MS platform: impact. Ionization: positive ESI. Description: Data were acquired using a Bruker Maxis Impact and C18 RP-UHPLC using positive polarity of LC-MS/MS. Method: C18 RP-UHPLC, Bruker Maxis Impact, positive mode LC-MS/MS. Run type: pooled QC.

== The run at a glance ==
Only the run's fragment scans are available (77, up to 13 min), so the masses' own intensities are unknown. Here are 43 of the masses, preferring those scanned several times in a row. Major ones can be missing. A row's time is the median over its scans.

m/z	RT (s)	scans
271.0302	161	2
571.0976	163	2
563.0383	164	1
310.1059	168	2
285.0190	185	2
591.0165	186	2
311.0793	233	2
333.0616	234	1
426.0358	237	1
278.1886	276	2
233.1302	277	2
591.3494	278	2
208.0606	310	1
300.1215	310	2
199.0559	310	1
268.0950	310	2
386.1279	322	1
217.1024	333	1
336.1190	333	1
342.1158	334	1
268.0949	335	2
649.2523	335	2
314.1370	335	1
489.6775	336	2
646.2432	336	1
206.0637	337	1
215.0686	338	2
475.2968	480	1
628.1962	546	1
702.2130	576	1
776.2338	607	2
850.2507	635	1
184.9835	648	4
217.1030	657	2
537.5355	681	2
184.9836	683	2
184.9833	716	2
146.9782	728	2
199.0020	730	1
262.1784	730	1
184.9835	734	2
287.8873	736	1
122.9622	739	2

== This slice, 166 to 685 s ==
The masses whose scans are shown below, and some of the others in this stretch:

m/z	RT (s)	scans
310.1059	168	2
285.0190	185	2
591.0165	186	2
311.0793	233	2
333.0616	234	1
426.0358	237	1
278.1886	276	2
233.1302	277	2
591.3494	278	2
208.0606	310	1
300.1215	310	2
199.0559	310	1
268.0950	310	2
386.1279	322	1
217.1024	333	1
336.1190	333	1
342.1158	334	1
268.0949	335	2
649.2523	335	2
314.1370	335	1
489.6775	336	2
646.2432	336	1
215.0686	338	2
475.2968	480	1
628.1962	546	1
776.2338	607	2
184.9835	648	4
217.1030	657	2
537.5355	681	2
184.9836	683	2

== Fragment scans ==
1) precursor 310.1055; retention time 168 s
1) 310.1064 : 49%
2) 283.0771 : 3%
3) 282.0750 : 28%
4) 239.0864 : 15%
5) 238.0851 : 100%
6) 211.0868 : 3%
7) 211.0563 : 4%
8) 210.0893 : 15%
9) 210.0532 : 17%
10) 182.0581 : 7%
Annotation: Tentative composition C18H16NO4+.
Peak assignments:
- m/z 310.1064 precursor
- m/z 282.0750 C16H12NO4+ (C2H4 lost)
- m/z 238.0851 C15H12NO2+ (C3H4O2 lost)
- m/z 210.0893 C14H12NO+
- m/z 210.0532 C13H8NO2+

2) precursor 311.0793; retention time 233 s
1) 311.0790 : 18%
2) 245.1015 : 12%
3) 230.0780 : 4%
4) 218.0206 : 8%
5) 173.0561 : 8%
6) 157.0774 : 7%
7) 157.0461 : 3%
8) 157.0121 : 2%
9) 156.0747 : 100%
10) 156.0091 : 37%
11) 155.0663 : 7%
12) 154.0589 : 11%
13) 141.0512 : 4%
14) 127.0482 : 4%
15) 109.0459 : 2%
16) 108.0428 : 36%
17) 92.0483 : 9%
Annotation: Likely Sulfadimethoxine, COc1cc(NS(=O)(=O)c2ccc(N)cc2)nc(OC)n1 (C12H14N4O4S, [M+H]+). Much of the strong signal is not assigned to this ion.

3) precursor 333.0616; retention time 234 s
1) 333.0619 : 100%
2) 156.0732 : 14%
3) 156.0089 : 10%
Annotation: Comes out with scan 2, and together they fit one molecule, C12H14N4O4S, as [M+H]+ there and [M+Na]+ here. That would make the ion C12H14N4NaO4S+.

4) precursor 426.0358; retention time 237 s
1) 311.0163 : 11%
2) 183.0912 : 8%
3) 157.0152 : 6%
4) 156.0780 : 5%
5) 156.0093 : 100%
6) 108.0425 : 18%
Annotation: C15H16N5O4S3+; most likely C15H15N5O4S3 as [M+H]+. No structure assigned.
Peak assignments:
- m/z 156.0093 C4H4N4OS+•
Chance of each structure for C15H15N5O4S3 [M+H]+:
- Cc1nnc(NS(=O)(=O)c2ccc(NS(=O)(=O)c3ccc(N)cc3)cc2)s1 (in silico): 23%
- none of these: 77%

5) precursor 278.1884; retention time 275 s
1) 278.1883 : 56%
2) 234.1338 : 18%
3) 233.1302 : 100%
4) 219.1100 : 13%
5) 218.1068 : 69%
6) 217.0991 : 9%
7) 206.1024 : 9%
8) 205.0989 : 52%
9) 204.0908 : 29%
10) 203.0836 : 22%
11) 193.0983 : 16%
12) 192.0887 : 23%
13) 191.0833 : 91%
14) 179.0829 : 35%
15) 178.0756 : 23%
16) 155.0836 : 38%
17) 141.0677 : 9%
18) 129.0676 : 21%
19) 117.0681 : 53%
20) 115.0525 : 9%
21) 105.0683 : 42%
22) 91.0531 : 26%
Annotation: Tentative composition C20H24N+. A better scan would help confirm this. Much of the strong signal is not assigned to this ion.

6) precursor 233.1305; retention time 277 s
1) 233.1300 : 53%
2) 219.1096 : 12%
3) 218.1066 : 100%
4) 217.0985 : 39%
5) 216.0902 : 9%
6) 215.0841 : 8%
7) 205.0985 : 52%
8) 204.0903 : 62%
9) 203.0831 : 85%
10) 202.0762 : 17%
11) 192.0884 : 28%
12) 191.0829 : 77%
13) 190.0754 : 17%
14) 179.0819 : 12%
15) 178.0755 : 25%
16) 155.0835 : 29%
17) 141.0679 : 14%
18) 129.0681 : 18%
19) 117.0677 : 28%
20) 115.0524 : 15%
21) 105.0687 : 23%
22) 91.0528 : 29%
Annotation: Neutral losses: C2H4 to 205.0985, C3H6 to 191.0829, C6H6 to 155.0835. Candidate ion formulas, none certain: C16H18Na+, score 0.09.

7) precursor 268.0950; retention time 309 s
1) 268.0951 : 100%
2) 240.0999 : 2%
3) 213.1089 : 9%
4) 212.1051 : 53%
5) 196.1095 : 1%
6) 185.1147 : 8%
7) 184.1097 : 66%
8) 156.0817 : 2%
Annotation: Candidate ion formulas, none certain: C9H19NO6P+, score 0.31.

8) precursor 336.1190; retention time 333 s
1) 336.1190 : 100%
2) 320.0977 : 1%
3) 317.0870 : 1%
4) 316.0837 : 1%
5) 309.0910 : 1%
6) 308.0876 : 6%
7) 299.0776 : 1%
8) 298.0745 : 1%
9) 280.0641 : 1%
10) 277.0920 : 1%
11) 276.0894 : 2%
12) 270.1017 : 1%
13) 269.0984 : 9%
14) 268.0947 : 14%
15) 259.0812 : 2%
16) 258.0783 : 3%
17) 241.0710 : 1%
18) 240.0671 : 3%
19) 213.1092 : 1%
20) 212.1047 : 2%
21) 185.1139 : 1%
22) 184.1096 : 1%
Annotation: Likely Coumarin 314, CCOC(=O)c1cc2cc3c4c(c2oc1=O)CCCN4CCC3 (C18H19NO4, [M+Na]+). Class: Coumarins and derivatives.
Peak assignments:
- m/z 336.1190 precursor
- m/z 308.0876 C16H15NNaO4+ (C2H4 lost)
- m/z 259.0812 C12H14NNaO4+•
- m/z 212.1047 C12H15NNaO+
- m/z 184.1096 C11H15NNa+
Chance of each structure for C18H19NO4 [M+Na]+:
- Coumarin 314, CCOC(=O)c1cc2cc3c4c(c2oc1=O)CCCN4CCC3: 90%
- none of these: 10%

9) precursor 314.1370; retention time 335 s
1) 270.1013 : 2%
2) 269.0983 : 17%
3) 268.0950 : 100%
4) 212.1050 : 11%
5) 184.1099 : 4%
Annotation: Comes out with scan 8, and the two masses fit one molecule, C18H19NO4, as [M+Na]+ there and [M+H]+ here. Likely Coumarin 314, CCOC(=O)c1cc2cc3c4c(c2oc1=O)CCCN4CCC3 (C18H19NO4, [M+H]+). Class: Coumarins and derivatives.
Peak assignments:
- m/z 268.0950 C16H14NO3+ (C2H6O lost)
- m/z 212.1050 C14H14NO+
Chance of each structure for C18H19NO4 [M+H]+:
- Coumarin 314, CCOC(=O)c1cc2cc3c4c(c2oc1=O)CCCN4CCC3: 89%
- none of these: 11%

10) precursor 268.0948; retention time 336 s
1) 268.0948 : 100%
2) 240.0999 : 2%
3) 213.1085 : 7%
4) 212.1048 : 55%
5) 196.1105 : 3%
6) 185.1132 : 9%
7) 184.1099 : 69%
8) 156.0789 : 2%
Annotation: Tentative composition C16H14NO3+. Possibly formed in the source. Much of the strong signal is not assigned to this ion.

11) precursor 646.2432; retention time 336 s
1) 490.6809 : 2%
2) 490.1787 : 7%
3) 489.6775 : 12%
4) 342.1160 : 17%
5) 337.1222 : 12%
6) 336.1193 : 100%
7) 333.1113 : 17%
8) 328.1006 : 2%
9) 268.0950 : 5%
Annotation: Candidate ion formulas, none certain: C39H36NO8+, score 0.14.

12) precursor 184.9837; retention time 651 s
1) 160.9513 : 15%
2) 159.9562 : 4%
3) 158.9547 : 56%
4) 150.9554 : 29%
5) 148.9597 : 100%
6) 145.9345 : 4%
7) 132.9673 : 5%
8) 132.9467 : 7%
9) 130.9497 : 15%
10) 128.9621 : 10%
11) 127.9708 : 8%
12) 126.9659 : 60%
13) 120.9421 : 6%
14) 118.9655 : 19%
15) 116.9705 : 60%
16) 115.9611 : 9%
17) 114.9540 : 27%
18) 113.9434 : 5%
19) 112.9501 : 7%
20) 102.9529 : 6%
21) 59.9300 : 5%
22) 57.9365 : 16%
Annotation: Likely inorganic or metal-containing ion.

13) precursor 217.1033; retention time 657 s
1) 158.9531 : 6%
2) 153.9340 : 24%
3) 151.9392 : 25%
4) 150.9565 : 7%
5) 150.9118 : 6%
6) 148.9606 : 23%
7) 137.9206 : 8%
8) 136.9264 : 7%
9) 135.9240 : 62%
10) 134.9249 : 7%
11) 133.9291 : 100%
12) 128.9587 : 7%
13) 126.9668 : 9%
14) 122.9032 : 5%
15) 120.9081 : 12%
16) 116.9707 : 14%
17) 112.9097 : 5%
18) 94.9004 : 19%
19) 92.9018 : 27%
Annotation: Likely inorganic or metal-containing ion.

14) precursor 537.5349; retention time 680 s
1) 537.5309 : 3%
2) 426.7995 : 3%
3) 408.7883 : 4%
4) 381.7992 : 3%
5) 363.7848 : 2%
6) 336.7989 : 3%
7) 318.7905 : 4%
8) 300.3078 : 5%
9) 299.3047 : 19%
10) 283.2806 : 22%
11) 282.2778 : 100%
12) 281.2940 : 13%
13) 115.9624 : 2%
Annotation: [M+H]+ of C34H68N2O2; a weak lead is N-[2-(hexadecanoylamino)ethyl]hexadecanamide, CCCCCCCCCCCCCCCC(=O)NCCNC(=O)CCCCCCCCCCCCCCC or something close to it. Class: Fatty Acyls. A better scan would help confirm this.
Peak assignments:
- m/z 537.5309 precursor
- m/z 299.3047 C18H39N2O+
- m/z 282.2778 C18H36NO+
- m/z 281.2940 C18H37N2+

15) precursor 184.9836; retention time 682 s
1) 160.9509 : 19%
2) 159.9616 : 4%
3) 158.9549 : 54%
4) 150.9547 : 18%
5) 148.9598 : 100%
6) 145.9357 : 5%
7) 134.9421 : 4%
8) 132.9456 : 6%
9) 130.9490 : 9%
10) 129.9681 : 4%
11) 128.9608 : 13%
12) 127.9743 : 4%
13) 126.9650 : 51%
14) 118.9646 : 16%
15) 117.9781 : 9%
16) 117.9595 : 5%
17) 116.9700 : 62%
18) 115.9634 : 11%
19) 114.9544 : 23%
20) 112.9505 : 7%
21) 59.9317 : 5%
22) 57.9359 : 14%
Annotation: Likely inorganic or metal-containing ion.

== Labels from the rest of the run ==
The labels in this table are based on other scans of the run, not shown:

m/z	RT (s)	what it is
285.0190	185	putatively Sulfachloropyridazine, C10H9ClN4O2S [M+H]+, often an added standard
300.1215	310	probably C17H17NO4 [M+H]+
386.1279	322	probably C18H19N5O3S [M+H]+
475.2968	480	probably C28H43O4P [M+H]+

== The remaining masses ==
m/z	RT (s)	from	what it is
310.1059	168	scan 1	tentatively C18H16NO4+
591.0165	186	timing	probably [2M+Na]+ of the molecule that gives 285.0190 (putatively Sulfachloropyridazine), often an added standard
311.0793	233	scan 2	likely Sulfadimethoxine, C12H14N4O4S [M+H]+ (the spectrum may be mixed), often an added standard
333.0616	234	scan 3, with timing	probably [M+Na]+ of the molecule that gives 311.0793 (likely Sulfadimethoxine), often an added standard
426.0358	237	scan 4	probably C15H15N5O4S3 [M+H]+
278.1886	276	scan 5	tentatively C20H24N+ (the spectrum may be mixed)
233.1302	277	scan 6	unassigned
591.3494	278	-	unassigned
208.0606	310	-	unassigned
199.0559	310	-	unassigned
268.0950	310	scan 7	unassigned
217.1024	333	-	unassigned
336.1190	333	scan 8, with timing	probably [M+Na]+ of the molecule that gives 314.1370 (likely Coumarin 314), usually a lab contaminant
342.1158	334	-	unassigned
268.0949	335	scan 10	tentatively C16H14NO3+ (the spectrum may be mixed)
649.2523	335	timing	probably [2M+Na]+ of the molecule that gives 314.1370 (likely Coumarin 314), usually a lab contaminant
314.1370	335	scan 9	likely Coumarin 314, C18H19NO4 [M+H]+, usually a lab contaminant
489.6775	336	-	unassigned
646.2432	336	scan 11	unassigned
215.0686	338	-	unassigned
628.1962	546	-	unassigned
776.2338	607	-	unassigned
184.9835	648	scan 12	probably an inorganic or metal-containing ion
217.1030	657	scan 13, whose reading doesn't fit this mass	unassigned
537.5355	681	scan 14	tentatively N-[2-(hexadecanoylamino)ethyl]hexadecanamide or an isomer, C34H68N2O2 [M+H]+, usually a lab contaminant
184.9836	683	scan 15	probably an inorganic or metal-containing ion

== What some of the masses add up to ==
- At 185 s, 2 masses probably come from one molecule, putatively Sulfachloropyridazine (C10H9ClN4O2S), often an added standard: 285.0190 [M+H]+ and 591.0165 [2M+Na]+.
- At 233 s, 2 masses probably come from one molecule, likely Sulfadimethoxine (C12H14N4O4S), often an added standard: 311.0793 [M+H]+ and 333.0616 [M+Na]+.
- At 335 s, 3 masses probably come from one molecule, likely Coumarin 314 (C18H19NO4), usually a lab contaminant: 314.1370 [M+H]+, 336.1190 [M+Na]+ and 649.2523 [2M+Na]+.